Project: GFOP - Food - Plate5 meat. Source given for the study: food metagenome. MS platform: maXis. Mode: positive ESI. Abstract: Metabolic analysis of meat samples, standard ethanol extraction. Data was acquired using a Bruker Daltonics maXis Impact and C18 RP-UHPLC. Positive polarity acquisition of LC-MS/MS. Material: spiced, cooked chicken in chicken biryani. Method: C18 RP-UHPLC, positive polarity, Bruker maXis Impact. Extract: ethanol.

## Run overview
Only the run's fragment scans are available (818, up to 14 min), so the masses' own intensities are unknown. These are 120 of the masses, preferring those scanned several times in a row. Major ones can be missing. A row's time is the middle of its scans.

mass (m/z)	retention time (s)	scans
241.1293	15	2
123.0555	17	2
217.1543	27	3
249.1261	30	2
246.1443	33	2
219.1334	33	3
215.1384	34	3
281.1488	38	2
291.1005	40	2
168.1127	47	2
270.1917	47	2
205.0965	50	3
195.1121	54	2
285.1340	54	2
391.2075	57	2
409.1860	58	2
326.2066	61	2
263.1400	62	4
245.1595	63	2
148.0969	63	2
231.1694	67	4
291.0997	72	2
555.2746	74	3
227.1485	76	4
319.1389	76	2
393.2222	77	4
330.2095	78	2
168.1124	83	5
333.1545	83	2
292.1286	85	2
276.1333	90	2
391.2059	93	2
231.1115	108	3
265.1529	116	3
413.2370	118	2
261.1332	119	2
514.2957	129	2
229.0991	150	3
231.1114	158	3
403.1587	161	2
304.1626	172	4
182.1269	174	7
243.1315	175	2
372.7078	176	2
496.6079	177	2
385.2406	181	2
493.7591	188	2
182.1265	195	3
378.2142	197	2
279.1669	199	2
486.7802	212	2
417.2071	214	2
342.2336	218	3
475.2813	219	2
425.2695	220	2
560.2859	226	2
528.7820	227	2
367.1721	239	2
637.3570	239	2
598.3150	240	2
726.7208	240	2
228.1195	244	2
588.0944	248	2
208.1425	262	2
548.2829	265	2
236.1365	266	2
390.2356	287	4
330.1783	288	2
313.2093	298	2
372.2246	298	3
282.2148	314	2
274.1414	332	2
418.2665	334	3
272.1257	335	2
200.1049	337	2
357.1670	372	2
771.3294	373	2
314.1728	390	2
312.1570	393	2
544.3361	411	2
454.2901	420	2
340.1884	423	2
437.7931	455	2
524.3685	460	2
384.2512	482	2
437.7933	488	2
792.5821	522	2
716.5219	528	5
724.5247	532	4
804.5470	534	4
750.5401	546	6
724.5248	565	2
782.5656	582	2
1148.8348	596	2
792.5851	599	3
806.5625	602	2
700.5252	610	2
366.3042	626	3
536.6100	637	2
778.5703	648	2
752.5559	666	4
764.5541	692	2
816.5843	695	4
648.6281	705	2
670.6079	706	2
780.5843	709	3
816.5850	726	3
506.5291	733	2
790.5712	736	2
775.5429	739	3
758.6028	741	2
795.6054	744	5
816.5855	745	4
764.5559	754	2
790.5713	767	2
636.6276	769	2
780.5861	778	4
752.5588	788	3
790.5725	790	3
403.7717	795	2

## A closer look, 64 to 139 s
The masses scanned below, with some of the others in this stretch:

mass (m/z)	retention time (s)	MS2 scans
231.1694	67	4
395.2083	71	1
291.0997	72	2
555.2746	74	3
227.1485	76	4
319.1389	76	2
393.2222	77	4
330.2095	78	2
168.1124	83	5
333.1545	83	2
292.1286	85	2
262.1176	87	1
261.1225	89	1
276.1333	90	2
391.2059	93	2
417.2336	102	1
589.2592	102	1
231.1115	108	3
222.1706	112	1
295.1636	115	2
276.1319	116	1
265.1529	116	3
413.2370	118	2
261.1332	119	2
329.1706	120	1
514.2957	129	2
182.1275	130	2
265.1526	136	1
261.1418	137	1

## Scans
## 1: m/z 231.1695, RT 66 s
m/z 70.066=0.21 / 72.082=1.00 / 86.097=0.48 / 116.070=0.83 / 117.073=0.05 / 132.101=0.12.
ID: Ion C11H23N2O3+, likely [M+H]+ of C11H22N2O3; structure open. Class: Carboxylic acids and derivatives. This scan alone may not settle the call.

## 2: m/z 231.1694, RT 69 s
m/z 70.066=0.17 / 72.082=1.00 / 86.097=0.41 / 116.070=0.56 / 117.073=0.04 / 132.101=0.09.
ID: Ion formula C11H23N2O3+; adduct and structure open. This scan alone may not settle the call.

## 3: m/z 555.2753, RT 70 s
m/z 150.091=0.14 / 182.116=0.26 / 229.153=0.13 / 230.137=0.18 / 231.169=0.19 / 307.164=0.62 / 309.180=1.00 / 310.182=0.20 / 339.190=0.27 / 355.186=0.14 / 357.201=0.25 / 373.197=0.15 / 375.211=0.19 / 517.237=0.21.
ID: Neutral losses: C6H12O6 to 375.211, C12H20O10 to 231.169. No confident formula. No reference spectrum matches.

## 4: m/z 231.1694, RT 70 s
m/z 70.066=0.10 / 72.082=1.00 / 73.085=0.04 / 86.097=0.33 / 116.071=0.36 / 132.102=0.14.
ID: Ion formula C11H23N2O3+; adduct and structure open. This scan alone may not settle the call.

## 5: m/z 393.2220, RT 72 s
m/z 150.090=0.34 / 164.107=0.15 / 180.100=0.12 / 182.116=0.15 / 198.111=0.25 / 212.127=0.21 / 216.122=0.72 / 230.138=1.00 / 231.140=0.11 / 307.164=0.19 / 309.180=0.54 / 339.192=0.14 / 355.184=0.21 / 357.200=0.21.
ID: Assigned product ions: 230.138 C11H20NO4+, 216.122 C10H18NO4+. Ion C17H33N2O8+, likely [M+H]+ of C17H32N2O8; structure open.

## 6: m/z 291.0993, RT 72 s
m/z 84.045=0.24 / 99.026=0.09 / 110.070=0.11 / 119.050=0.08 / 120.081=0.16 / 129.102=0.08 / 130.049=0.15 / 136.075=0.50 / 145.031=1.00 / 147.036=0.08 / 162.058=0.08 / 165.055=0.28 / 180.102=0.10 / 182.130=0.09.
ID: Peaks explained: 145.031 C6H9O2S+, 136.075 C8H10NO+. Ion C11H19N2O5S+, likely [M+H]+ of C11H18N2O5S; structure open. Class: Carboxylic acids and derivatives.

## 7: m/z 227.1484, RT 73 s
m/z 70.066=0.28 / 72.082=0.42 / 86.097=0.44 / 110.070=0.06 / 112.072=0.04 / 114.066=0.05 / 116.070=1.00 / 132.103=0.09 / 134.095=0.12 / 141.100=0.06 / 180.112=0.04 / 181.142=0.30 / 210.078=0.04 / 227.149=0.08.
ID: Tentative composition C10H19N4O2+. This spectrum alone may not be enough to confirm it.
Chance of each structure for C10H18N4O2 [M+H]+:
- CC(C)CC(NCc1cn(C)nn1)C(=O)O 0.17
- something else 0.83

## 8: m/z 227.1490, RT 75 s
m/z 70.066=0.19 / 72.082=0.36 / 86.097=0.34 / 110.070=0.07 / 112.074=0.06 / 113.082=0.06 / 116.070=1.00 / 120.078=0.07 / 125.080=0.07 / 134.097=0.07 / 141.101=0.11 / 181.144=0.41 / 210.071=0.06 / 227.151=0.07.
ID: Neutral losses: CH2O2 to 181.144. Tentative composition C10H19N4O2+. This spectrum alone may not be enough to confirm it.
Chance of each structure for C10H18N4O2 [M+H]+:
- CC(C)CC(NCc1cn(C)nn1)C(=O)O 0.23
- something else 0.77

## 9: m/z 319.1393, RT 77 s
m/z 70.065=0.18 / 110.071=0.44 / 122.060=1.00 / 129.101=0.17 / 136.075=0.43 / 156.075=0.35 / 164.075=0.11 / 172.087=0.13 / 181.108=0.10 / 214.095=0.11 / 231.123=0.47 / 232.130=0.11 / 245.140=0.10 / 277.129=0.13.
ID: Neutral losses: C2H2O to 277.129. Assigned product ions: 231.123 C12H15N4O+, 136.075 C8H10NO+, 122.060 C7H8NO+, 110.071 C5H8N3+. Tentative composition C15H19N4O4+.

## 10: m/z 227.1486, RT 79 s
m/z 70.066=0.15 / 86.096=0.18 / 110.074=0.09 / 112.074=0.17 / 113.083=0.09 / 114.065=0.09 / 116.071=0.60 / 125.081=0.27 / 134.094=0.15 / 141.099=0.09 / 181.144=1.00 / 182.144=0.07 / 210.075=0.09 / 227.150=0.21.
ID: Neutral losses: CH2O2 to 181.144. Tentative composition C10H19N4O2+. This spectrum alone may not be enough to confirm it.
Chance of each structure for C10H18N4O2 [M+H]+:
- CC(C)CC(NCc1cn(C)nn1)C(=O)O 0.23
- something else 0.77

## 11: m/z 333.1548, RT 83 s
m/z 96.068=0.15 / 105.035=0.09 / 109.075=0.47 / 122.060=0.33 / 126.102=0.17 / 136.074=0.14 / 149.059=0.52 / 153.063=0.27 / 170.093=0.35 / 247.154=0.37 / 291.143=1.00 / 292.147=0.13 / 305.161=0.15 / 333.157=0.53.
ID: Neutral losses: CO to 305.161, C2H2O to 291.143, C3H2O3 to 247.154. Peaks explained: 291.143 C14H19N4O3+, 247.154 C13H19N4O+, 149.059 C9H9O2+, 126.102 C6H12N3+, 122.060 C7H8NO+, 109.075 C6H9N2+. Tentative composition C16H21N4O4+.

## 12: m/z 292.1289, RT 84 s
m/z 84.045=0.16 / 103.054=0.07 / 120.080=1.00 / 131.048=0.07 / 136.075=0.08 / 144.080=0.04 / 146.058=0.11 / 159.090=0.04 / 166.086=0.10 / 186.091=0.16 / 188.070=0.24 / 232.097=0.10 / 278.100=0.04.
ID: By mass alone: 120.080 C8H10N+, 103.054 C8H7+, 84.045 C4H6NO+. Tentative formulas, best first: C14H18N3O4+, score 0.48; C12H23NO5P+, score 0.37. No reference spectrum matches.

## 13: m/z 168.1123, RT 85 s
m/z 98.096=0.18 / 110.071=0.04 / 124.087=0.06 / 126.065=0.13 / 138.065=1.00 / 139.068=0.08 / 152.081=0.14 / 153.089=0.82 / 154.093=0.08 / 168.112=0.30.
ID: Fragments: 152.081 C7H10N3O+, 138.065 C6H8N3O+, 126.065 C5H8N3O+, 124.087 C6H10N3+, 110.071 C5H8N3+, 98.096 C6H12N+. Ion C8H14N3O+, likely [M+H]+ of C8H13N3O; structure open.

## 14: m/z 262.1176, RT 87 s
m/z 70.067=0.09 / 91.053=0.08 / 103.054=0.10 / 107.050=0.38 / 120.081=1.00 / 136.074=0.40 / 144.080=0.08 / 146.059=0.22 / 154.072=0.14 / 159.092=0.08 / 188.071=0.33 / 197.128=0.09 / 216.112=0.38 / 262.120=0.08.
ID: Peaks explained: 136.074 C8H10NO+, 120.081 C8H10N+. C13H16N3O3+ fits the precursor's mass; [M+H]+ of C13H15N3O3. Structure not assigned.

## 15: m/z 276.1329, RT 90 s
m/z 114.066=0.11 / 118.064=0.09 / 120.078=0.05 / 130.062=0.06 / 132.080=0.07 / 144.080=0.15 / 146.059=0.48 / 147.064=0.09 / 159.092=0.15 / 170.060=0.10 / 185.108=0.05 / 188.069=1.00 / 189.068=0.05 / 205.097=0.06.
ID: Fragment formulas: 188.069 C11H10NO2+, 146.059 C9H8NO+, 144.080 C10H10N+. [M+H]+ of C14H17N3O3; probably Alanyl-tryptophan, CC(N)C(=O)NC(Cc1c[nH]c2ccccc12)C(=O)O or a near isomer. Class: Carboxylic acids and derivatives.

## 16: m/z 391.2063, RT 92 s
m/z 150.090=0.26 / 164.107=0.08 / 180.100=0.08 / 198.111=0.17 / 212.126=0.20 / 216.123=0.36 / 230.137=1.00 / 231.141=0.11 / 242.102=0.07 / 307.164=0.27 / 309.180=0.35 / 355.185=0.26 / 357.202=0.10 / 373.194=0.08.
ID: Neutral losses: 2 H2O to 355.185. Peaks explained: 355.185 C17H27N2O6+, 309.180 C16H25N2O4+, 307.164 C16H23N2O4+, 230.137 C11H20NO4+, 216.123 C10H18NO4+, 150.090 C9H12NO+. Ion C17H31N2O8+, likely [M+H]+ of C17H30N2O8; structure open.
Chance of each structure for C17H30N2O8 [M+H]+:
- CC(C)CC(NCC(=O)C(O)C(O)C(O)CO)C(=O)N1CCCC1C(=O)O (in silico) 0.17
- CCC(C)C(NCC(=O)C(O)C(O)C(O)CO)C(=O)N1CCCC1C(=O)O (in silico) 0.03
- something else 0.80

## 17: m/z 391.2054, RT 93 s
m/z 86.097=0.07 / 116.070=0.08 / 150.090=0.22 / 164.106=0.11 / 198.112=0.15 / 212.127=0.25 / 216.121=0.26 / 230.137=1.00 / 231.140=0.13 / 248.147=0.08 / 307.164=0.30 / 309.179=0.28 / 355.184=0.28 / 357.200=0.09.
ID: Ion C17H31N2O8+, likely [M+H]+ of C17H30N2O8; structure open.
Chance of each structure for C17H30N2O8 [M+H]+:
- CC(C)CC(NCC(=O)C(O)C(O)C(O)CO)C(=O)N1CCCC1C(=O)O (in silico) 0.17
- CCC(C)C(NCC(=O)C(O)C(O)C(O)CO)C(=O)N1CCCC1C(=O)O (in silico) 0.03
- something else 0.80

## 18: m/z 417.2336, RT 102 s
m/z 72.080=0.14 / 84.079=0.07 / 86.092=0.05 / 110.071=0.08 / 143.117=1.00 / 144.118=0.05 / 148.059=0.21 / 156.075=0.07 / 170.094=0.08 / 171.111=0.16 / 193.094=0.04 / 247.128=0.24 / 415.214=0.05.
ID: Fragment formulas: 247.128 C10H19N2O5+, 171.111 C8H15N2O2+, 143.117 C7H15N2O+, 72.080 C4H10N+. Ion C18H33N4O7+, likely [M+H]+ of C18H32N4O7; structure open.

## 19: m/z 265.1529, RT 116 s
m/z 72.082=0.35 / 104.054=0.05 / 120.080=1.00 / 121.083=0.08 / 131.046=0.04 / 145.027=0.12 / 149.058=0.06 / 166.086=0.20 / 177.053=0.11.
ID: Fragment formulas: 166.086 C9H12NO2+, 145.027 C9H5O2+, 120.080 C8H10N+. Ion C14H21N2O3+, likely [M+H]+ of C14H20N2O3; structure open.
Chance of each structure for C14H20N2O3 [M+H]+:
- Valylphenylalanine, CC(C)C(N)C(=O)NC(Cc1ccccc1)C(=O)O 0.28
- Feruloylputrescine, COc1cc(C=CC(=O)NCCCCN)ccc1O 0.11
- something else 0.61

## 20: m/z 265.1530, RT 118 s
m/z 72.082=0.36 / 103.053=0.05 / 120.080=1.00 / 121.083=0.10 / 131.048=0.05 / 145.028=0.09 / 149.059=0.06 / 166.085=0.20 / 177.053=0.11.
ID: Peaks explained: 177.053 C10H9O3+, 166.085 C9H12NO2+, 149.059 C9H9O2+, 145.028 C9H5O2+, 120.080 C8H10N+, 72.082 C4H10N+. Ion formula C14H21N2O3+; adduct and structure open.

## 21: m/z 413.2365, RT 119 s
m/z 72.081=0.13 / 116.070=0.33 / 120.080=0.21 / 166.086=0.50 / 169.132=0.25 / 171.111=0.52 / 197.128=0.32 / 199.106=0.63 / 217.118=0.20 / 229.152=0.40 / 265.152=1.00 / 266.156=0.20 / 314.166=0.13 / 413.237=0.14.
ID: Ion C19H33N4O6+, likely [M+H]+ of C19H32N4O6; structure open.

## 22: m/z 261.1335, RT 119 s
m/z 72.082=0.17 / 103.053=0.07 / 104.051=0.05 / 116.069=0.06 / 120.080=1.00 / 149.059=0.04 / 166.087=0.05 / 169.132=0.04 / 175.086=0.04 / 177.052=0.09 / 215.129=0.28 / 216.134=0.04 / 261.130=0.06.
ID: Neutral losses: CH2O2 to 215.129. By mass alone: 116.069 C5H10NO2+. Tentative formulas, best first: C13H17N4O2+, score 0.45. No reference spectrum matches.

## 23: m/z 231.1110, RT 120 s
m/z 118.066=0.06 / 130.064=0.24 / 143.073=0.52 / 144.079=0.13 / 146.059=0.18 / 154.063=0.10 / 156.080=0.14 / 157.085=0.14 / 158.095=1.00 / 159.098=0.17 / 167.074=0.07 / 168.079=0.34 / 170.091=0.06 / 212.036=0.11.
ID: Assigned ions: 168.079 C12H10N+, 158.095 C11H12N+. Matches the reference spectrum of Tetrahydroharman-3-carboxylic acid. Formula C13H14N2O2, ion [M+H]+, structure c1cccc2[nH]c3c(c12)CC(C(=O)O)NC3C.

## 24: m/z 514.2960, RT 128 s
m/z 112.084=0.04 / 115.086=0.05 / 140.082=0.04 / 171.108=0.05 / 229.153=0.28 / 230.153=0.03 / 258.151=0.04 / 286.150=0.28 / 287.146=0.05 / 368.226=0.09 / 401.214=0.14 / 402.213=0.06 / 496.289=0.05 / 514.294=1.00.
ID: Fragment formulas: 402.213 C20H28N5O4+, 286.150 C11H20N5O4+, 229.153 C11H21N2O3+, 115.086 C5H11N2O+. Ion C22H40N7O7+, likely [M+H]+ of C22H39N7O7; structure open.

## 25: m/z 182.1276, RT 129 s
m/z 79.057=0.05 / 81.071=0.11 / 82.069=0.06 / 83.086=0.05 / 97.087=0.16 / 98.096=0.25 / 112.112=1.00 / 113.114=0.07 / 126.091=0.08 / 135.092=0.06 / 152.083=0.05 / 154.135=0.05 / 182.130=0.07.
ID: Peaks explained: 112.112 C7H14N+, 98.096 C6H12N+. Tentative composition C9H16N3O+.

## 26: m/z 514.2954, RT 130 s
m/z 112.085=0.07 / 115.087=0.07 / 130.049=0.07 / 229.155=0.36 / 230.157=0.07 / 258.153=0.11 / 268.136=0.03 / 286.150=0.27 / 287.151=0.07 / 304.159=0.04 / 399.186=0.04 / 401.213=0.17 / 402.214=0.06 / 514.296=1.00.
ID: Fragments: 401.213 C16H29N6O6+, 286.150 C11H20N5O4+, 229.155 C11H21N2O3+, 130.049 C5H8NO3+. Ion C22H40N7O7+, likely [M+H]+ of C22H39N7O7; structure open.

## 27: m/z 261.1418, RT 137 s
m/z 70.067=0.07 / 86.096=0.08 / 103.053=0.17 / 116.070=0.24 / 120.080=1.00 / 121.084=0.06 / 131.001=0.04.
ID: Fragment formulas: 120.080 C8H10N+, 116.070 C5H10NO2+. Ion formula C11H21N2O5+; adduct and structure open.

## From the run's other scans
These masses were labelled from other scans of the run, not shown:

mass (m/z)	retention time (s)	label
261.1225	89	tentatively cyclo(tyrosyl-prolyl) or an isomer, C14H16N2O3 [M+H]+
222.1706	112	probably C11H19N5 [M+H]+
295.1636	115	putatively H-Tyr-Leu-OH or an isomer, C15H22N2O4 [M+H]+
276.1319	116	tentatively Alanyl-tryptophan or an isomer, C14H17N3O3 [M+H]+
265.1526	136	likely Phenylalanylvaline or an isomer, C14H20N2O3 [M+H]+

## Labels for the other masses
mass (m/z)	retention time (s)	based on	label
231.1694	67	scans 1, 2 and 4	probably C11H22N2O3 [M+H]+
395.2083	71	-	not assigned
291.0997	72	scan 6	probably C11H18N2O5S [M+H]+
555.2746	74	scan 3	not assigned
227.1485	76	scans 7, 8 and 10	tentatively C10H19N4O2+
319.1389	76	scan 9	tentatively C15H19N4O4+
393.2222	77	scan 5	probably C17H32N2O8 [M+H]+
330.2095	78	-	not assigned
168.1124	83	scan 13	probably C8H13N3O [M+H]+
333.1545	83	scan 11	tentatively C16H21N4O4+
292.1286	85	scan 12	not assigned
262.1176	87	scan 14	probably C13H15N3O3 [M+H]+
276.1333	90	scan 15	likely Alanyl-tryptophan or an isomer, C14H17N3O3 [M+H]+
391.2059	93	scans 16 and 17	probably C17H30N2O8 [M+H]+
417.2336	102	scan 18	probably C18H32N4O7 [M+H]+
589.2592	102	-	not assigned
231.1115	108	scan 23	putatively Tetrahydroharman-3-carboxylic acid, C13H14N2O2 [M+H]+
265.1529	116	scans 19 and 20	probably C14H20N2O3 [M+H]+
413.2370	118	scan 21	probably C19H32N4O6 [M+H]+
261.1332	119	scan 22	not assigned
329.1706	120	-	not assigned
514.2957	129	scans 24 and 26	probably C22H39N7O7 [M+H]+
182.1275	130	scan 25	tentatively C9H16N3O+
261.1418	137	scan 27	C11H21N2O5+